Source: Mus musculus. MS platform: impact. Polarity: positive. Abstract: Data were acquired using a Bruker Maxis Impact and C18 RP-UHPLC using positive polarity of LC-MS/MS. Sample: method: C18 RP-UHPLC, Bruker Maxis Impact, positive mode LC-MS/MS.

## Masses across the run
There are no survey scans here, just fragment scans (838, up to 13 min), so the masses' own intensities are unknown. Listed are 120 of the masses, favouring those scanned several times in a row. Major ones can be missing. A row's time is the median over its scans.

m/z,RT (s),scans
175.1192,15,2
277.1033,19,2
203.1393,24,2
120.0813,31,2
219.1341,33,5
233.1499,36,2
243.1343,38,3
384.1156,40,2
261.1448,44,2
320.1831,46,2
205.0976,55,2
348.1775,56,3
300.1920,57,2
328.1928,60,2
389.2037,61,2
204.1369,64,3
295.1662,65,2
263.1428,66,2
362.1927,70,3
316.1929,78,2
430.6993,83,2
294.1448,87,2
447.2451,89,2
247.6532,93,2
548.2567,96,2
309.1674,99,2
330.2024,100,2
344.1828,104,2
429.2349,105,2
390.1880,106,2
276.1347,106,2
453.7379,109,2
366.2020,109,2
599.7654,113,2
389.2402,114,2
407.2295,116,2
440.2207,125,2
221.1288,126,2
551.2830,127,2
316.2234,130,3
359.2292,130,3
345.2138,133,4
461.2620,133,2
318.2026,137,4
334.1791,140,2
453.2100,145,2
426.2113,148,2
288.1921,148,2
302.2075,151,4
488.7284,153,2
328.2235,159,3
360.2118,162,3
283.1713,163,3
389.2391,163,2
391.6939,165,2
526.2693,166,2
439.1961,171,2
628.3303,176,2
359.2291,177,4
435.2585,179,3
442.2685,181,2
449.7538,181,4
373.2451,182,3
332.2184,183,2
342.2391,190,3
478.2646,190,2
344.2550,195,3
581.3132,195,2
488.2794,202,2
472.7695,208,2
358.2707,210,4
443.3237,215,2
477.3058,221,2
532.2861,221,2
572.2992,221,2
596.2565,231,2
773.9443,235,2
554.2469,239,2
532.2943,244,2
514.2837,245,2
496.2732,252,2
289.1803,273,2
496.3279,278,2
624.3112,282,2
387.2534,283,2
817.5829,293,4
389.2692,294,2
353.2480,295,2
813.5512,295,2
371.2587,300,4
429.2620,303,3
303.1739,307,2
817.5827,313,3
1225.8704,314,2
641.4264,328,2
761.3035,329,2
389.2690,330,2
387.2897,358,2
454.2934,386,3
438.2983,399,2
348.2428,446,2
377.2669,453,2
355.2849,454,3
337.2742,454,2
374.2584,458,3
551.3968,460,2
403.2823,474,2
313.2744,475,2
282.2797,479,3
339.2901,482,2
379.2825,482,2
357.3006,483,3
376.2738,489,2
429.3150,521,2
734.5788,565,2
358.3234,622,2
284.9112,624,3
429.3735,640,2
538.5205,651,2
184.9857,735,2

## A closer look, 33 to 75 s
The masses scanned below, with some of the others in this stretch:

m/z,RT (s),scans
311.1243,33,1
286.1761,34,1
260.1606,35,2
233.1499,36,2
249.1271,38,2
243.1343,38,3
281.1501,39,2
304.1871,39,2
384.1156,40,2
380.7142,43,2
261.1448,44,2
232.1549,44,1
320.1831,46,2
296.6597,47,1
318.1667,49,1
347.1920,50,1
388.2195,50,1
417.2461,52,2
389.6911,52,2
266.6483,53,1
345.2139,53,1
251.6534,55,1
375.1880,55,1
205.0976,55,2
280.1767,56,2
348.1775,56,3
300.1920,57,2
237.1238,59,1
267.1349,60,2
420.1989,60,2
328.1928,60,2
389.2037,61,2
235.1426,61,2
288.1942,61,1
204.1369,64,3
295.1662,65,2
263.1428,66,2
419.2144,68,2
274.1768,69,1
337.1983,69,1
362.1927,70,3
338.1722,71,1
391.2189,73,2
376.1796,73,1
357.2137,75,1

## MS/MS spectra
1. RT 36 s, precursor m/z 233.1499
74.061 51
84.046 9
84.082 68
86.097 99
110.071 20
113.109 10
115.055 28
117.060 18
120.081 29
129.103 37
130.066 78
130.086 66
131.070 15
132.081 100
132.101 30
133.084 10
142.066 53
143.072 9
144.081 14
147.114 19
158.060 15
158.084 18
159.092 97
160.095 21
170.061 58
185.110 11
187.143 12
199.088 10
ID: C10H21N2O4+; most likely C10H20N2O4 as [M+H]+. No structure assigned. Likely class: Carboxylic acids and derivatives.

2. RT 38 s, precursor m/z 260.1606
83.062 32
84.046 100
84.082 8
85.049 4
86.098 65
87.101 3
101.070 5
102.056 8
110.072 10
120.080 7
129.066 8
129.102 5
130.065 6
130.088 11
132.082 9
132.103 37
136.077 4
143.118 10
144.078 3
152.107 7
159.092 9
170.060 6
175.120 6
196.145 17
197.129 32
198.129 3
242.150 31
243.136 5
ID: Precursor loses H2O to 242.150, CH2O2 + H2O to 196.145. Composition C11H22N3O4+; not identified further.

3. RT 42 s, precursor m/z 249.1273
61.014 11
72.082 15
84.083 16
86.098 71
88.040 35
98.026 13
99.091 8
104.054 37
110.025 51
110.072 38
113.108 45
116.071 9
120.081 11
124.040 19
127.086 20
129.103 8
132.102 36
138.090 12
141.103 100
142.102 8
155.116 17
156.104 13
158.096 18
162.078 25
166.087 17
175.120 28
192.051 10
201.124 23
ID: Precursor loses CH4S to 201.124. C10H21N2O3S+; most likely C10H20N2O3S as [M+H]+. No structure assigned. This scan alone may not settle the call.

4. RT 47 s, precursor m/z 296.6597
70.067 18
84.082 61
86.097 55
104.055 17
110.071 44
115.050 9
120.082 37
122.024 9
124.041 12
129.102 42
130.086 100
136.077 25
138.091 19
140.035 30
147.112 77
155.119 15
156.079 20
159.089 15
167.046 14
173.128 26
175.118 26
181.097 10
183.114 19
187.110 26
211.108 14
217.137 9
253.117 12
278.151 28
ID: Formula: undetermined. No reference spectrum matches.

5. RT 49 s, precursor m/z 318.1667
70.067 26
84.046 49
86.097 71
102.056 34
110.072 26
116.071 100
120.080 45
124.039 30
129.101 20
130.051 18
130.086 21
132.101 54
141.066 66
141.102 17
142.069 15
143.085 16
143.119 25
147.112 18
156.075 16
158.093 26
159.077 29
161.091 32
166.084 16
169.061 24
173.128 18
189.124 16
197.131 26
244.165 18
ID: Precursor loses C5H7NO3 to 189.124. Tentative composition C13H24N3O6+.
Structure candidates for C13H23N3O6 [M+H]+, most likely first:
- Gly-Glu-Leu, CC(C)CC(NC(=O)C(CCC(=O)O)NC(=O)CN)C(=O)O (0.19)
- Glu-Gly-Ile, CCC(C)C(NC(=O)CNC(=O)C(N)CCC(=O)O)C(=O)O (0.05)
- Glu-Gly-Leu, CC(C)CC(NC(=O)CNC(=O)C(N)CCC(=O)O)C(=O)O (0.04)
- not listed (0.72)

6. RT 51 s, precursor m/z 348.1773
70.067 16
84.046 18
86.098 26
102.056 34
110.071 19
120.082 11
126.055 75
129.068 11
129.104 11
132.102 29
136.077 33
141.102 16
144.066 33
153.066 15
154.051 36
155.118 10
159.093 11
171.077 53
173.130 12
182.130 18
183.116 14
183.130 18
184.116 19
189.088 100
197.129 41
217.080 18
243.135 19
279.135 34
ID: C14H26N3O7+; most likely C14H25N3O7 as [M+H]+. No structure assigned.
Structure candidates for C14H25N3O7 [M+H]+, most likely first:
- Ser-Glu-Leu, CC(C)CC(NC(=O)C(CCC(=O)O)NC(=O)C(N)CO)C(=O)O (0.12)
- Ser-Glu-Ile, CCC(C)C(NC(=O)C(CCC(=O)O)NC(=O)C(N)CO)C(=O)O (0.10)
- not listed (0.78)

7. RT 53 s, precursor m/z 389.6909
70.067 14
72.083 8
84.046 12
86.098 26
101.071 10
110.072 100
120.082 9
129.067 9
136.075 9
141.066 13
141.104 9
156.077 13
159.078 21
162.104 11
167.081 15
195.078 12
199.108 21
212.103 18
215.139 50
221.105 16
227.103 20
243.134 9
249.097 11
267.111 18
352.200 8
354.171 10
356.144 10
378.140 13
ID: Fragments with one fitting formula: 156.077 C6H10N3O2+, 141.066 C6H9N2O2+, 101.071 C4H9N2O+. Formula: undetermined. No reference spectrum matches.

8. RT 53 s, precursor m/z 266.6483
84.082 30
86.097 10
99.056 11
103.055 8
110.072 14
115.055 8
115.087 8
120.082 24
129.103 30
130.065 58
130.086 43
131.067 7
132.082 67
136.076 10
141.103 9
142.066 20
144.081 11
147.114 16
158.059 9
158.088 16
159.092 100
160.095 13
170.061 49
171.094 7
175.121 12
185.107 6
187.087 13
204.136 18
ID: Formula: undetermined. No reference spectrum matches.

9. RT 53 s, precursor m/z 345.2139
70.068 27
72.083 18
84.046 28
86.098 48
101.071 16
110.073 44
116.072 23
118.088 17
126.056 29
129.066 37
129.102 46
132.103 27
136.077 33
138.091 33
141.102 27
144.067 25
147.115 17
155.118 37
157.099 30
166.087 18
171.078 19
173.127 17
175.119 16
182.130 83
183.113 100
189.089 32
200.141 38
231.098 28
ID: Tentatively Gln-Val-Val, CC(C)C(NC(=O)C(NC(=O)C(N)CCC(N)=O)C(C)C)C(=O)O or a related isomer (C15H28N4O5, [M+H]+).
Structure candidates for C15H28N4O5 [M+H]+, most likely first:
- Gln-Val-Val, CC(C)C(NC(=O)C(NC(=O)C(N)CCC(N)=O)C(C)C)C(=O)O (0.39)
- not listed (0.61)

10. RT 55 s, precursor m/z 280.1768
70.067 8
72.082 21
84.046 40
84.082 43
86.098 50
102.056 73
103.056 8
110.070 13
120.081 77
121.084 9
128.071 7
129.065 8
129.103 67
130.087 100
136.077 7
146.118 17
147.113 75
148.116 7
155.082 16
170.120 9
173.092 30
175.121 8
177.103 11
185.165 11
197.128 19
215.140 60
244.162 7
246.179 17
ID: Fragments with one fitting formula: 155.082 C7H11N2O2+, 147.113 C6H15N2O2+, 146.118 C7H16NO2+, 130.087 C6H12NO2+, 102.056 C4H8NO2+. Formula candidates: C13H22N5O2+, score 0.11. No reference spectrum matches.

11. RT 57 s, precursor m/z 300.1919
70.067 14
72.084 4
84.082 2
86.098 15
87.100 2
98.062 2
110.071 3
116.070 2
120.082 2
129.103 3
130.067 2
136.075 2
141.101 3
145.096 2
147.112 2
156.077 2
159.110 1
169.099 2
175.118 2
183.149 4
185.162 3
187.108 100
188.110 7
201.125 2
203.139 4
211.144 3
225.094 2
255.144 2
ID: C14H26N3O4+; most likely C14H25N3O4 as [M+H]+. No structure assigned. This scan alone may not settle the call.

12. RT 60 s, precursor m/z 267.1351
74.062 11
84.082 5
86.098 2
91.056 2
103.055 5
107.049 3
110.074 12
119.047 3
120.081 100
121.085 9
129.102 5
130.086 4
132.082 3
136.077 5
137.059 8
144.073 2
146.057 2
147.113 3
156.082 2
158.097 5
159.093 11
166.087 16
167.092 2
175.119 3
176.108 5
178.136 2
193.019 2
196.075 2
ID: [M+H]+ of C13H18N2O4; probably H-Thr-Phe-OH, CC(O)C(N)C(=O)NC(Cc1ccccc1)C(=O)O or a near isomer.

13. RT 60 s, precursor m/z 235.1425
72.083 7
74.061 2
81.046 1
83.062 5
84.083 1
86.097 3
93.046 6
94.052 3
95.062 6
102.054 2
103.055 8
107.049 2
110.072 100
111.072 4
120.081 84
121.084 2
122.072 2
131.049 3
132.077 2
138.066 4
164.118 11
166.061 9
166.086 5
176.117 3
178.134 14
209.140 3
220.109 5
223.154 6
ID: Formula: undetermined. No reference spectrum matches.

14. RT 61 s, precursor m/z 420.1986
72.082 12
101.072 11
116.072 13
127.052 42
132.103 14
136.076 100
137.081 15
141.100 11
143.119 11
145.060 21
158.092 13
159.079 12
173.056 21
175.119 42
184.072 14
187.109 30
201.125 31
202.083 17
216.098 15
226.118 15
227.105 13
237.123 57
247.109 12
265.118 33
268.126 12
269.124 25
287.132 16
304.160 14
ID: Fragments with one fitting formula: 173.056 C6H9N2O4+, 143.119 C7H15N2O+. Formula: undetermined. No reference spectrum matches.

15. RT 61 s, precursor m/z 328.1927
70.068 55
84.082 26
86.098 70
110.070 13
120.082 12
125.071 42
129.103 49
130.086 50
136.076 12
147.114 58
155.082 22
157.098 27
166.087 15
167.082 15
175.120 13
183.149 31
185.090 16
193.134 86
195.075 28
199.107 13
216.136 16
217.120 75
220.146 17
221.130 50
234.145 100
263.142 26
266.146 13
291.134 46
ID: Fragments with one fitting formula: 166.087 C9H12NO2+. Formula: undetermined. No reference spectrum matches.

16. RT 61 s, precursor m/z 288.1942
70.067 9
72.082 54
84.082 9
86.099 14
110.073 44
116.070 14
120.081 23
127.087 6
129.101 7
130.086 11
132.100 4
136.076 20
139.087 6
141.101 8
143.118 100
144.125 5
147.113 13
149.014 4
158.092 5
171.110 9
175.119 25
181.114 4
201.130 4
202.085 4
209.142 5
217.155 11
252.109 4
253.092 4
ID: Fragments with one fitting formula: 139.087 C7H11N2O+, 84.082 C5H10N+. Formula: undetermined. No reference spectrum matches.

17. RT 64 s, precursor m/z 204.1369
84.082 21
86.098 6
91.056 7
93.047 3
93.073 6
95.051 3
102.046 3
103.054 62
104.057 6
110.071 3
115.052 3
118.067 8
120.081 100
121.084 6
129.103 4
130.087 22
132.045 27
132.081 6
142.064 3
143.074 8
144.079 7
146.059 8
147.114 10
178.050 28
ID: Fragments with one fitting formula: 132.081 C9H10N+, 130.087 C6H12NO2+, 103.054 C8H7+, 84.082 C5H10N+. Formula: undetermined. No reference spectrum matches.

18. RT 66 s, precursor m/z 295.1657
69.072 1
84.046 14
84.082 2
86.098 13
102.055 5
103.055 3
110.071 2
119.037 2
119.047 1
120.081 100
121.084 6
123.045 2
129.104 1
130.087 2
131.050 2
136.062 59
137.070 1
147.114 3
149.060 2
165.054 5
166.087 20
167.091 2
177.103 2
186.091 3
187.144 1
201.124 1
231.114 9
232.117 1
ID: C15H23N2O4+; most likely C15H22N2O4 as [M+H]+. No structure assigned.
Structure candidates for C15H22N2O4 [M+H]+, most likely first:
- H-Leu-Tyr-OH, CC(C)CC(N)C(=O)NC(Cc1ccc(O)cc1)C(=O)O (0.12)
- Ile-Tyr, CCC(C)C(N)C(=O)NC(Cc1ccc(O)cc1)C(=O)O (0.03)
- not listed (0.85)

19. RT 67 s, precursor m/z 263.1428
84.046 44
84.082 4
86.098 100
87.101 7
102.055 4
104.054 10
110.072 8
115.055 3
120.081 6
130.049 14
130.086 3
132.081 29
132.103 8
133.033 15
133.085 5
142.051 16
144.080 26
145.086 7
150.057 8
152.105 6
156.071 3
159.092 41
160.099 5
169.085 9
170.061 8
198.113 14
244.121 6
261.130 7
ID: Composition C11H23N2O3S+; not identified further. This scan alone may not settle the call.

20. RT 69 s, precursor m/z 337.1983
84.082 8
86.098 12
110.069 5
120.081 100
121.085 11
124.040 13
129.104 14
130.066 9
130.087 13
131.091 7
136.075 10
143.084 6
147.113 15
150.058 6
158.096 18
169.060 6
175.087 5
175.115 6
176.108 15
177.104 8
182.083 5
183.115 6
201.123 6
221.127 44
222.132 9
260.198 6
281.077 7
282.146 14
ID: Fragments with one fitting formula: 158.096 C11H12N+, 147.113 C6H15N2O2+, 130.087 C6H12NO2+, 124.040 C6H6NO2+, 84.082 C5H10N+. Formula candidates: C15H33N2O2S2+, score 0.10. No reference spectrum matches.

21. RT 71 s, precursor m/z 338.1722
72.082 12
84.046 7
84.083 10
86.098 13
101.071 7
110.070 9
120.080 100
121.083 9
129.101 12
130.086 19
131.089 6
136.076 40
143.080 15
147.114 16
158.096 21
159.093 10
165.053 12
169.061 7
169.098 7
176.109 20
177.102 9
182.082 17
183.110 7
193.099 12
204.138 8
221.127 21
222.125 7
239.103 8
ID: Tentatively Thr-Phe-Ala, CC(NC(=O)C(Cc1ccccc1)NC(=O)C(N)C(C)O)C(=O)O or a related isomer (C16H23N3O5, [M+H]+).

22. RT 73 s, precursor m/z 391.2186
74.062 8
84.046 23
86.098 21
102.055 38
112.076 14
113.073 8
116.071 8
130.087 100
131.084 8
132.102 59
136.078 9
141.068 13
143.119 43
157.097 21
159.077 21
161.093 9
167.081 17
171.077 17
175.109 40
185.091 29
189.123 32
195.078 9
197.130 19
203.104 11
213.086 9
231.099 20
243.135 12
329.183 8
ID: Tentative composition C16H31N4O7+.
Structure candidates for C16H30N4O7 [M+H]+, most likely first:
- CC(C)CC(NC(=O)CNC(=O)C(NC(=O)C(N)C(C)O)C(C)O)C(=O)O (in silico) (0.08)
- CCC(C)C(NC(=O)CNC(=O)C(NC(=O)C(N)C(C)O)C(C)O)C(=O)O (in silico) (0.05)
- not listed (0.87)

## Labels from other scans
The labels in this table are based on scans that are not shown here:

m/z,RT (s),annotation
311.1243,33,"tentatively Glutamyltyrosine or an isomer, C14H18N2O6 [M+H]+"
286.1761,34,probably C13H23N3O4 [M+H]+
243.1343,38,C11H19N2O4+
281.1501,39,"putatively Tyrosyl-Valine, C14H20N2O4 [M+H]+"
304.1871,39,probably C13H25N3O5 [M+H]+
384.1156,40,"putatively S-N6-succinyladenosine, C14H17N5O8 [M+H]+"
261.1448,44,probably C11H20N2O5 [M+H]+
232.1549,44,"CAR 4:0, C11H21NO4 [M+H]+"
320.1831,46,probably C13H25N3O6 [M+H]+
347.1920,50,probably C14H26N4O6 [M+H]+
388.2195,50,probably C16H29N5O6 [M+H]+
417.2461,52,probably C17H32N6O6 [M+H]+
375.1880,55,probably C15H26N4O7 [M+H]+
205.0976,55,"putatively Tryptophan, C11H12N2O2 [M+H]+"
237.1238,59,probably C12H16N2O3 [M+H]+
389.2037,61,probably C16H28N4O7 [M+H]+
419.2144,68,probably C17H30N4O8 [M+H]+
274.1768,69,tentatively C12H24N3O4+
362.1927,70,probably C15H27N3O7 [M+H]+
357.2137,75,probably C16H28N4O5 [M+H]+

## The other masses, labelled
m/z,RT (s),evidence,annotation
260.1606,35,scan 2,probably C11H22N3O4+
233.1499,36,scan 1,probably C10H20N2O4 [M+H]+
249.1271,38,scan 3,probably C10H20N2O3S [M+H]+
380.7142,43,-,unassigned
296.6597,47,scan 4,unassigned
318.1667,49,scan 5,tentatively C13H24N3O6+
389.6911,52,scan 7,unassigned
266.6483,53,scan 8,unassigned
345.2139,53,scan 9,"tentatively Gln-Val-Val or an isomer, C15H28N4O5 [M+H]+"
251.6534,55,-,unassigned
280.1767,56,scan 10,unassigned
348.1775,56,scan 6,probably C14H25N3O7 [M+H]+
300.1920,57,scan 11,probably C14H25N3O4 [M+H]+
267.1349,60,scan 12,"likely H-Thr-Phe-OH or an isomer, C13H18N2O4 [M+H]+"
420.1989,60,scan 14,unassigned
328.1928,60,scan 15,unassigned
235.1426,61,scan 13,unassigned
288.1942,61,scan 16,unassigned
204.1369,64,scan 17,unassigned
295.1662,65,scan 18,probably C15H22N2O4 [M+H]+
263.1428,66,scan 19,probably C11H23N2O3S+
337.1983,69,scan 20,unassigned
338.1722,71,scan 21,"tentatively Thr-Phe-Ala or an isomer, C16H23N3O5 [M+H]+"
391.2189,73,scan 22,tentatively C16H31N4O7+
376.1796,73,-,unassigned